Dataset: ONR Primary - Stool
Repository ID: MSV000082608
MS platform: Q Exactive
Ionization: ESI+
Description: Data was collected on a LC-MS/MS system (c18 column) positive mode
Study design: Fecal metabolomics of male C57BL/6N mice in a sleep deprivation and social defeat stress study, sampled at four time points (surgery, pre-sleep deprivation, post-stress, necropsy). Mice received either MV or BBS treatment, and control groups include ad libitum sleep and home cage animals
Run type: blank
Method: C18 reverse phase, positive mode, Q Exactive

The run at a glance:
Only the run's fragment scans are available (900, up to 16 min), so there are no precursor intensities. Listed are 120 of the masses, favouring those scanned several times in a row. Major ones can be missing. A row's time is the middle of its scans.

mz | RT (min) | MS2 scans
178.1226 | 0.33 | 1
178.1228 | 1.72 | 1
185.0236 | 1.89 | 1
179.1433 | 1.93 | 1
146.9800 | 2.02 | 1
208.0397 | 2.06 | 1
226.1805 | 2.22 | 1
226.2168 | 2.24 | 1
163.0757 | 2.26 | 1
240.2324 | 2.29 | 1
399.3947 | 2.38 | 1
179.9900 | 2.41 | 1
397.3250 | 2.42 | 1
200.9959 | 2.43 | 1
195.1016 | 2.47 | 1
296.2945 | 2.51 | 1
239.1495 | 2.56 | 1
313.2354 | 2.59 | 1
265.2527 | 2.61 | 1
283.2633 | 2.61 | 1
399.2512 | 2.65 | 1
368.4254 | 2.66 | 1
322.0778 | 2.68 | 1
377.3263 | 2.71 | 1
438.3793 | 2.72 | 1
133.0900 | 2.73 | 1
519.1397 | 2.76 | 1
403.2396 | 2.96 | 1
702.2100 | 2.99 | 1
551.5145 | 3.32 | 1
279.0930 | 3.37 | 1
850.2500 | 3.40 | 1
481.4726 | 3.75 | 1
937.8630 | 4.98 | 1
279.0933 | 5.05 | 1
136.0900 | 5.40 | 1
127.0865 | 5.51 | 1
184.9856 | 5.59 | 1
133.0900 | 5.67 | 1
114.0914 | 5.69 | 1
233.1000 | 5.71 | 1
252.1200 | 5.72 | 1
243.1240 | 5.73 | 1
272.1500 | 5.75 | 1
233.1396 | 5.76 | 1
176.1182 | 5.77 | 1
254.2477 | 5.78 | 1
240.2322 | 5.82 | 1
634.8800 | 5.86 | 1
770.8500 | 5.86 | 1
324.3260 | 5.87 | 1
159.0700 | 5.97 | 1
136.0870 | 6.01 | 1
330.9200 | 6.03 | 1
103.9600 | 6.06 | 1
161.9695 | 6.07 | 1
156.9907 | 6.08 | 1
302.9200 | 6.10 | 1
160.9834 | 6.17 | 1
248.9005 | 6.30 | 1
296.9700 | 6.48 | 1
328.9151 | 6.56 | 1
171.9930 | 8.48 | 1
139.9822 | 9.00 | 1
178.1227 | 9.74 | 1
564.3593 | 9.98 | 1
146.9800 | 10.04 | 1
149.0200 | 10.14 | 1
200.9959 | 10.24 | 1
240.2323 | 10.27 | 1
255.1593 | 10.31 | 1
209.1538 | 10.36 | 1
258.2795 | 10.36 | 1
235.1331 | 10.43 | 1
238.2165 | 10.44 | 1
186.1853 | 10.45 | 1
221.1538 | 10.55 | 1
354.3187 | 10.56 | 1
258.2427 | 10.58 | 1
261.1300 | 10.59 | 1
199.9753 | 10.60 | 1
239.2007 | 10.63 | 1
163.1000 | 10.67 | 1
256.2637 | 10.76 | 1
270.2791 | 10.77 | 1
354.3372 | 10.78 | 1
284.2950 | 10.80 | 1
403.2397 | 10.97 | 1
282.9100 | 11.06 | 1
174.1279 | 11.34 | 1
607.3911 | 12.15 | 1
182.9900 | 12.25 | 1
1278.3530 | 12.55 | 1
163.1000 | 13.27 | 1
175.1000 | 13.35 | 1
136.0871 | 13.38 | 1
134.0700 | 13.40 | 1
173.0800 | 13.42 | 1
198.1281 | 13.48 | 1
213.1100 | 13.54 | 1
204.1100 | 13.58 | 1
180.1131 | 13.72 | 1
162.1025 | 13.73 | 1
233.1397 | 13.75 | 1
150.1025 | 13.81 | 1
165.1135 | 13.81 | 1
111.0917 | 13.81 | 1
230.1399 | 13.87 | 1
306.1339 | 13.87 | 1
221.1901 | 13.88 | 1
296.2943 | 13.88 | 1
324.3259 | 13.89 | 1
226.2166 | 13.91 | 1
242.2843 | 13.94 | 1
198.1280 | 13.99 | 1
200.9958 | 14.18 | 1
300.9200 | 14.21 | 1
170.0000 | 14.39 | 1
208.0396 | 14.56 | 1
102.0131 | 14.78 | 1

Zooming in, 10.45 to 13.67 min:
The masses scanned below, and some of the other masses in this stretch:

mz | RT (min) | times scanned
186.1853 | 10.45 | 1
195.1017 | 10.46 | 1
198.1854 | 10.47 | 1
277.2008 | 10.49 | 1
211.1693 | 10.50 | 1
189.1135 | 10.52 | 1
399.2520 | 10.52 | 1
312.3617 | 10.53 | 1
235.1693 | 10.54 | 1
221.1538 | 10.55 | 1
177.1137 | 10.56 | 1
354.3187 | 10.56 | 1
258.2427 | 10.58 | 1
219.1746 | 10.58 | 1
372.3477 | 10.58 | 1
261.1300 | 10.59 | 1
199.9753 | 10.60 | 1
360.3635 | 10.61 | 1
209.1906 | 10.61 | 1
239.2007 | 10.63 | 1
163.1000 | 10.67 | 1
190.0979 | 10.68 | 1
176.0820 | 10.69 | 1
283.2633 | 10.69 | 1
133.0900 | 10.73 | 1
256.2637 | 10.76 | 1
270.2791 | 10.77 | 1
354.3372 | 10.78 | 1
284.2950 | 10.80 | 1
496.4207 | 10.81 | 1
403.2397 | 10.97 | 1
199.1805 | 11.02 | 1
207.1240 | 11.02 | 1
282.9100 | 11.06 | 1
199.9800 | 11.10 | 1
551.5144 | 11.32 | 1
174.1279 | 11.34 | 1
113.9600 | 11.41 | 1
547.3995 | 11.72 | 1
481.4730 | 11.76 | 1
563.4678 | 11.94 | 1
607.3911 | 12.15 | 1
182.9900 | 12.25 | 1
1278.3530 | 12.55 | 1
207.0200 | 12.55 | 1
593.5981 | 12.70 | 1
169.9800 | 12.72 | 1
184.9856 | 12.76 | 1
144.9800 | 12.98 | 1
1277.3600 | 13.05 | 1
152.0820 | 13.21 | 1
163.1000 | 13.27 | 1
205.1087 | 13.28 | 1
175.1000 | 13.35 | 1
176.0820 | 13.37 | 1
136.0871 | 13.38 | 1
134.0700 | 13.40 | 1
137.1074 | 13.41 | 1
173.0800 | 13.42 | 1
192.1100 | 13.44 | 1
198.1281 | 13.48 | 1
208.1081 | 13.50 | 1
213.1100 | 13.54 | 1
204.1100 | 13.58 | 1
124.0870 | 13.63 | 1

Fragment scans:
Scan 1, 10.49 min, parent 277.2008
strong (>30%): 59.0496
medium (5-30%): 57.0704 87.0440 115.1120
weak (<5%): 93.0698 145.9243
Likely formula C14H28O5 ([M+H]+, ion C14H29O5+). (p = 0.98).
Fragment ions: m/z 115.1120 C7H15O+; m/z 93.0698 C7H9+; m/z 87.0440 C4H7O2+; m/z 59.0496 C3H7O+; m/z 57.0704 C4H9+

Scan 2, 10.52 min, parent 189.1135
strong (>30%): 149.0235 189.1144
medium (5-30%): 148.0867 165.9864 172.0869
Likely formula C10H12N4 ([M+H]+, ion C10H13N4+). Some main peaks are unassigned, so the spectrum may be mixed.

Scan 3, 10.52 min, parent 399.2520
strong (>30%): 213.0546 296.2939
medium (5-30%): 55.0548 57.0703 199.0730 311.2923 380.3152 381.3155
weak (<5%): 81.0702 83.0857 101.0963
Tentative composition C18H40O7P+.

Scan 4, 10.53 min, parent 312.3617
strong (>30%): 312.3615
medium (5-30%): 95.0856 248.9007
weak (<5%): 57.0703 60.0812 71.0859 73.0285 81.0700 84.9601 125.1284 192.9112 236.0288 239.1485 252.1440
Tentative composition C21H46N+.

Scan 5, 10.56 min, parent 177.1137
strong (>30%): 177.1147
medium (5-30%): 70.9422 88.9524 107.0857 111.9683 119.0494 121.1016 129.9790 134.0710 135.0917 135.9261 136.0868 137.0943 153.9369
Tentative composition C9H13N4+. This ion alone may not settle the call.

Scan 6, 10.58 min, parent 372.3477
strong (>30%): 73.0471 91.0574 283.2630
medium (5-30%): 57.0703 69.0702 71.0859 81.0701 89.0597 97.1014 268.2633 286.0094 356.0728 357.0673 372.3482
Composition C22H46NO3+; not identified further. (p = 0.92).
Fragment ions: m/z 372.3482 C22H46NO3+ (precursor); m/z 283.2630 C18H35O2+ (C4H11NO lost); m/z 268.2633 C17H34NO+; m/z 97.1014 C7H13+; m/z 81.0701 C6H9+; m/z 71.0859 C5H11+; m/z 69.0702 C5H9+; m/z 57.0703 C4H9+

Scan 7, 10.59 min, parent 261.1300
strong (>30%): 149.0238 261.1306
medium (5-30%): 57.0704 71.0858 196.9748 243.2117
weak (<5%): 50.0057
Tentative composition C10H22NaO6+. This ion alone may not settle the call.

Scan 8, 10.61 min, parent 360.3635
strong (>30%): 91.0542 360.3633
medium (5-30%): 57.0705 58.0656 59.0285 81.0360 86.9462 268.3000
Cetalkonium, CCCCCCCCCCCCCCCC[N+](C)(C)Cc1ccccc1 or a close isomer (C25H46N, [M]+). (p = 0.95).
Fragment ions: m/z 360.3633 C25H46N+ (precursor); m/z 268.3000 C18H38N+ (C7H8 lost); m/z 91.0542 C7H7+; m/z 58.0656 C3H8N+; m/z 57.0705 C4H9+

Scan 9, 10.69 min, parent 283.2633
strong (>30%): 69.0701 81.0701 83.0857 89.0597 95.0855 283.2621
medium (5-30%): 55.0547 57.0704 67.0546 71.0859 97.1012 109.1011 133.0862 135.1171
Likely formula C18H34O2 ([M+H]+, ion C18H35O2+). (p = 0.80).
Fragment ions: m/z 283.2621 C18H35O2+ (precursor); m/z 135.1171 C10H15+; m/z 109.1011 C8H13+; m/z 97.1012 C7H13+; m/z 95.0855 C7H11+; m/z 83.0857 C6H11+; m/z 81.0701 C6H9+; m/z 71.0859 C5H11+; m/z 69.0701 C5H9+; m/z 67.0546 C5H7+; m/z 57.0704 C4H9+; m/z 55.0547 C4H7+

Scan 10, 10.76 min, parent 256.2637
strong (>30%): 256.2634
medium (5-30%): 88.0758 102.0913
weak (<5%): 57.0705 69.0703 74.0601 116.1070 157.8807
C16H33NO, [M+H]+: Palmitamide or an isomer (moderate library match). CCCCCCCCCCCCCCCC(N)=O Chain, branch and double-bond positions are not determined.
Fragment ions: m/z 256.2634 C16H34NO+ (precursor); m/z 116.1070 C6H14NO+; m/z 102.0913 C5H12NO+; m/z 88.0758 C4H10NO+; m/z 74.0601 C3H8NO+; m/z 69.0703 C5H9+; m/z 57.0705 C4H9+

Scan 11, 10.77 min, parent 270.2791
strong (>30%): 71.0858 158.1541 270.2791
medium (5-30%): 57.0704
Likely formula C17H35NO ([M+H]+, ion C17H36NO+). (p = 0.97).
Fragment ions: m/z 270.2791 C17H36NO+ (precursor); m/z 158.1541 C9H20NO+; m/z 71.0858 C5H11+; m/z 57.0704 C4H9+
Ranked candidates for C17H35NO [M+H]+: 0.17 N,N-bis(2-ethylhexyl)formamide, CCCCC(CC)CN(C=O)CC(CC)CCCC; 0.06 N,N-dioctylformamide, CCCCCCCCN(C=O)CCCCCCCC; 0.04 N-octylnonanamide, CCCCCCCCNC(=O)CCCCCCCC; 0.73 not listed

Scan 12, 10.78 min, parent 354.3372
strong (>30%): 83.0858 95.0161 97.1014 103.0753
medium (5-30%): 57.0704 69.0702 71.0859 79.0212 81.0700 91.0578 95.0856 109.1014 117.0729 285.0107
Composition C22H44NO2+; not identified further. (p = 0.99).
Fragment ions: m/z 109.1014 C8H13+; m/z 103.0753 C5H11O2+; m/z 97.1014 C7H13+; m/z 95.0856 C7H11+; m/z 83.0858 C6H11+; m/z 81.0700 C6H9+; m/z 71.0859 C5H11+; m/z 69.0702 C5H9+; m/z 57.0704 C4H9+

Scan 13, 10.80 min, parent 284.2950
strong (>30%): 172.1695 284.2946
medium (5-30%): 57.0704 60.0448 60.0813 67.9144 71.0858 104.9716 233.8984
Likely formula C18H37NO ([M+H]+, ion C18H38NO+). (p = 0.91).
Fragment ions: m/z 284.2946 C18H38NO+ (precursor); m/z 172.1695 C10H22NO+; m/z 71.0858 C5H11+; m/z 60.0813 C3H10N+; m/z 60.0448 C2H6NO+; m/z 57.0704 C4H9+

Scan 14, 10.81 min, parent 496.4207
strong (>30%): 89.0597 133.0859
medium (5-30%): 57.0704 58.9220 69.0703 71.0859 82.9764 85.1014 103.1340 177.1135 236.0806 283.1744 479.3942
Tentatively 3,6,9,12,15,18-Hexaoxadotriacontan-1-ol, CCCCCCCCCCCCCCOCCOCCOCCOCCOCCOCCO or a related isomer (C26H54O7, [M+NH4]+). (p = 0.53).
Fragment ions: m/z 479.3942 C26H55O7+ (NH3 lost); m/z 283.1744 C12H27O7+; m/z 85.1014 C6H13+; m/z 71.0859 C5H11+; m/z 69.0703 C5H9+; m/z 57.0704 C4H9+
Ranked candidates for C26H54O7 [M+NH4]+: 0.35 3,6,9,12,15,18-Hexaoxadotriacontan-1-ol, CCCCCCCCCCCCCCOCCOCCOCCOCCOCCOCCO; 0.65 not listed

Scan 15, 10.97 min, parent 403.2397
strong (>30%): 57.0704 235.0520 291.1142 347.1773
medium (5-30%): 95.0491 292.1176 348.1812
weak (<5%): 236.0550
Likely formula C24H35O3P ([M+H]+, ion C24H36O3P+). (p = 0.97).
Fragment ions: m/z 347.1773 C20H28O3P+ (C4H8 lost); m/z 291.1142 C16H20O3P+; m/z 235.0520 C12H12O3P+; m/z 57.0704 C4H9+
Ranked candidates for C24H35O3P [M+H]+: 0.12 CC(C)(C)c1ccc(OP(O)Oc2ccc(C(C)(C)C)cc2C(C)(C)C)cc1; 0.09 CC(C)(C)c1ccc(OP(O)Oc2ccccc2C(C)(C)C)c(C(C)(C)C)c1; 0.04 CCCCOP(Oc1ccc(C(C)(C)C)cc1)Oc1ccc(C(C)(C)C)cc1 (in silico); 0.75 not listed

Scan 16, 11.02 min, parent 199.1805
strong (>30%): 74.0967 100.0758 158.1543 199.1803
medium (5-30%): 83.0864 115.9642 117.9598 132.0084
Composition C11H23N2O+; not identified further. (p = 0.99). Class: Organic carbonic acids and derivatives.
Fragment ions: m/z 199.1803 C11H23N2O+ (precursor); m/z 158.1543 C9H20NO+ (C2H3N lost); m/z 100.0758 C5H10NO+ (C6H13N lost); m/z 83.0864 C6H11+; m/z 74.0967 C4H12N+

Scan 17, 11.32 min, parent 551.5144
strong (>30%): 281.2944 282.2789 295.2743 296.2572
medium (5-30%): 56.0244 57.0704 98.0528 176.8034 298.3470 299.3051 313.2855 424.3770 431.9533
Tentative composition C34H67N2O3+. (p = 0.84).
Fragment ions: m/z 424.3770 C26H50NO3+; m/z 313.2855 C18H37N2O2+; m/z 299.3051 C18H39N2O+; m/z 298.3470 C20H44N+; m/z 296.2572 C18H34NO2+; m/z 295.2743 C18H35N2O+; m/z 282.2789 C18H36NO+; m/z 281.2944 C18H37N2+; m/z 57.0704 C4H9+

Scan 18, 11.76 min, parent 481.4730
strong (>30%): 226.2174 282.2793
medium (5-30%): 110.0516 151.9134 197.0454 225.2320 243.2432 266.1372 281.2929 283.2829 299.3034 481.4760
Likely formula C30H60N2O2 ([M+H]+, ion C30H61N2O2+). (p = 0.96).
Fragment ions: m/z 481.4760 C30H61N2O2+ (precursor); m/z 282.2793 C18H36NO+; m/z 243.2432 C14H31N2O+; m/z 226.2174 C14H28NO+; m/z 225.2320 C14H29N2+
Ranked candidates for C30H60N2O2 [M+H]+: 0.18 CCCCCCCCCCCCCCCC(=O)NCCNC(=O)CCCCCCCCCCC (in silico); 0.82 not listed

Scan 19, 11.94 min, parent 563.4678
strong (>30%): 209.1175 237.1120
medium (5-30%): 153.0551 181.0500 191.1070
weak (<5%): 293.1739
Composition C35H63O5+; not identified further. (p = 0.98).
Fragment ions: m/z 293.1739 C17H25O4+; m/z 237.1120 C13H17O4+; m/z 209.1175 C12H17O3+; m/z 191.1070 C12H15O2+; m/z 181.0500 C9H9O4+; m/z 153.0551 C8H9O3+

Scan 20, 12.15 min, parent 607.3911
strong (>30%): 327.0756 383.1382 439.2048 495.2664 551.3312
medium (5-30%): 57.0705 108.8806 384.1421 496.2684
Likely formula C38H55O4P ([M+H]+, ion C38H56O4P+). (p = 0.97). Class: Organic phosphoric acids and derivatives.
Fragment ions: m/z 551.3312 C34H48O4P+ (C4H8 lost); m/z 495.2664 C30H40O4P+; m/z 439.2048 C26H32O4P+; m/z 57.0705 C4H9+
Ranked candidates for C38H55O4P [M+H]+: 0.15 CC(C)(C)c1ccc(OP(=O)(Oc2ccc(C(C)(C)C)cc2C(C)(C)C)Oc2ccc(C(C)(C)C)cc2C(C)(C)C)cc1 (in silico); 0.14 (2-tert-butylphenyl) bis(2,4-ditert-butylphenyl) phosphate, CC(C)(C)c1ccc(OP(=O)(Oc2ccccc2C(C)(C)C)Oc2ccc(C(C)(C)C)cc2C(C)(C)C)c(C(C)(C)C)c1; 0.71 not listed

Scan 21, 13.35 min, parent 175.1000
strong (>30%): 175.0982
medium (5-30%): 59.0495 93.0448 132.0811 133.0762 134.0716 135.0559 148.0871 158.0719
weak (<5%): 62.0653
Composition C9H11N4+; not identified further. (p = 0.91).
Fragment ions: m/z 175.0982 C9H11N4+ (precursor); m/z 158.0719 C9H8N3+ (NH3 lost); m/z 148.0871 C8H10N3+ (HCN lost); m/z 134.0716 C7H8N3+ (C2H3N lost); m/z 133.0762 C8H9N2+ (CH2N2 lost); m/z 93.0448 C5H5N2+ (C4H6N2 lost)

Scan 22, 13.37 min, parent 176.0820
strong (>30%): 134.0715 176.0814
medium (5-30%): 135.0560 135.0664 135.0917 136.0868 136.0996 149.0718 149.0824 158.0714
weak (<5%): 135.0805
Composition C9H10N3O+; not identified further. (p = 0.97).
Fragment ions: m/z 176.0814 C9H10N3O+ (precursor); m/z 158.0714 C9H8N3+ (H2O lost); m/z 149.0718 C8H9N2O+ (HCN lost); m/z 135.0560 C7H7N2O+ (C2H3N lost); m/z 134.0715 C7H8N3+ (C2H2O lost)

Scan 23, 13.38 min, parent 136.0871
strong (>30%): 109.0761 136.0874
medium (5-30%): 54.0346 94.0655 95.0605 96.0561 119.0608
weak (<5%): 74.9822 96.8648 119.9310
Composition C7H10N3+; not identified further. (p = 1.00).
Fragment ions: m/z 136.0874 C7H10N3+ (precursor); m/z 119.0608 C7H7N2+ (NH3 lost); m/z 109.0761 C6H9N2+ (HCN lost); m/z 96.0561 C4H6N3+ (C3H4 lost); m/z 95.0605 C5H7N2+ (C2H3N lost); m/z 94.0655 C6H8N+ (CH2N2 lost); m/z 54.0346 C3H4N+ (C4H6N2 lost)

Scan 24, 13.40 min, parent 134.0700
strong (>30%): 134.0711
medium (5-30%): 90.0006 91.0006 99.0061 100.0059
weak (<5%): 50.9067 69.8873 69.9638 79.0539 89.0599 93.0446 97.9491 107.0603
Precursor loses HCN to 107.0603.

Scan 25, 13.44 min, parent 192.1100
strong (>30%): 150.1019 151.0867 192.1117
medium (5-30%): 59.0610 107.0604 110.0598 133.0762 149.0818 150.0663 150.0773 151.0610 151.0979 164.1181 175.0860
Unknown.

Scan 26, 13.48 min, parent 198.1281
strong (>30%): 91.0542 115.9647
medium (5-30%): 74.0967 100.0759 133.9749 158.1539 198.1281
Composition C14H16N+; not identified further. (p = 0.97).
Fragment ions: m/z 198.1281 C14H16N+ (precursor); m/z 91.0542 C7H7+

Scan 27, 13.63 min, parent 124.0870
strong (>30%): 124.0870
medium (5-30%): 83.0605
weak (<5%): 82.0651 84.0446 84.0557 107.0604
Composition C6H10N3+; not identified further. (p = 1.00).
Fragment ions: m/z 124.0870 C6H10N3+ (precursor); m/z 107.0604 C6H7N2+ (NH3 lost); m/z 84.0557 C3H6N3+ (C3H4 lost); m/z 83.0605 C4H7N2+ (C2H3N lost); m/z 82.0651 C5H8N+ (CH2N2 lost)

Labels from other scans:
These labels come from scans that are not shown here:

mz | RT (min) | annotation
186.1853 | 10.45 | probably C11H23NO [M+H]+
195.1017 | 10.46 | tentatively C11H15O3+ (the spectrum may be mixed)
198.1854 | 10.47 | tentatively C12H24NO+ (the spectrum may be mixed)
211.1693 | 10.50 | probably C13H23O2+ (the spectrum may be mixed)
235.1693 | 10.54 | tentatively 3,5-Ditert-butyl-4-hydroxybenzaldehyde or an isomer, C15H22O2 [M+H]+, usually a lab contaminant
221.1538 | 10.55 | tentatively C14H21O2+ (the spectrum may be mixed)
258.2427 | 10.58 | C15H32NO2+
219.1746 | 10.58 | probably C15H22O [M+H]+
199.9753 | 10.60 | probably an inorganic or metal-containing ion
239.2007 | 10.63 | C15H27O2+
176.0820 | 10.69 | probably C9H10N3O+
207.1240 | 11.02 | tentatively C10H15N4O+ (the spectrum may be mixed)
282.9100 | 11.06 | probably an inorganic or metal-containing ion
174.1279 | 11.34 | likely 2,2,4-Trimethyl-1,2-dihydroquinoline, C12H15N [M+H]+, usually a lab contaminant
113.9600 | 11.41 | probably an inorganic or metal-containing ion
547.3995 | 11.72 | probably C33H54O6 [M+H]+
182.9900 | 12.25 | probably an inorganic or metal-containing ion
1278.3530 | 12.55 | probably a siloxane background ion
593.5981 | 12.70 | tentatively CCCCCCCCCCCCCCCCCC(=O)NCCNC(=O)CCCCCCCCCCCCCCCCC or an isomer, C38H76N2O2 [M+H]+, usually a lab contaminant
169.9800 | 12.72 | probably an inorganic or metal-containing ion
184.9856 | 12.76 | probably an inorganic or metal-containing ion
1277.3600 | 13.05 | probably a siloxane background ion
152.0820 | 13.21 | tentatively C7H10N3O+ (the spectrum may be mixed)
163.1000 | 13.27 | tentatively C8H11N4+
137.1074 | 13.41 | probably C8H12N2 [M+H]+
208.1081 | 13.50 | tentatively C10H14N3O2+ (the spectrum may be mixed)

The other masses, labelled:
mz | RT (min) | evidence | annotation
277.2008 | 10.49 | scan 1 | probably C14H28O5 [M+H]+
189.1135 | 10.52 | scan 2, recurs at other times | probably C10H12N4 [M+H]+ (the spectrum may be mixed) (perhaps background, or a peak's tail)
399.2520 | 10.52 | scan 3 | tentatively C18H40O7P+
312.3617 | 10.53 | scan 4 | tentatively C21H46N+
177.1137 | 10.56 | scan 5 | tentatively C9H13N4+
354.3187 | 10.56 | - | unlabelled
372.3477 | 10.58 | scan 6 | C22H46NO3+
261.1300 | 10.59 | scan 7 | tentatively C10H22NaO6+
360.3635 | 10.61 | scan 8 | Cetalkonium or an isomer, C25H46N [M]+, usually a lab contaminant
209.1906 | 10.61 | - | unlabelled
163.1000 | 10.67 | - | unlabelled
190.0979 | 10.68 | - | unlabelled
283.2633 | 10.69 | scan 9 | probably C18H34O2 [M+H]+
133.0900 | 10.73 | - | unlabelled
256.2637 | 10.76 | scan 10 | tentatively Palmitamide or an isomer, C16H33NO [M+H]+, usually a lab contaminant
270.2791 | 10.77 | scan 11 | probably C17H35NO [M+H]+
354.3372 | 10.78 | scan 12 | C22H44NO2+
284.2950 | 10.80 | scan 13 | probably C18H37NO [M+H]+
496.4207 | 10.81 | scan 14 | tentatively 3,6,9,12,15,18-Hexaoxadotriacontan-1-ol or an isomer, C26H54O7 [M+NH4]+, usually a lab contaminant
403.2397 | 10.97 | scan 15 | probably C24H35O3P [M+H]+
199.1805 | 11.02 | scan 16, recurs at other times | C11H23N2O+ (perhaps background, or a peak's tail)
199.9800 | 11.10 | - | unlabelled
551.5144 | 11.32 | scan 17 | tentatively C34H67N2O3+
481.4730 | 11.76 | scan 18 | probably C30H60N2O2 [M+H]+
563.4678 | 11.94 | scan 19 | C35H63O5+
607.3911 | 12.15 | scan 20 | probably C38H55O4P [M+H]+
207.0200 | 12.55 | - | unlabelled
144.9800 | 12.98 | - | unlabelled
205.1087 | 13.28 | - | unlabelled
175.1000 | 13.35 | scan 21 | C9H11N4+
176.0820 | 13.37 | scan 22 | C9H10N3O+
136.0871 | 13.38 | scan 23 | C7H10N3+
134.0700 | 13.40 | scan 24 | unlabelled
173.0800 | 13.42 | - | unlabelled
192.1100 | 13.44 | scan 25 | unlabelled
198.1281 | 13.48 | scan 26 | C14H16N+
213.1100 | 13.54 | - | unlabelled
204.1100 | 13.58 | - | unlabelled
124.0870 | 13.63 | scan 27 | C6H10N3+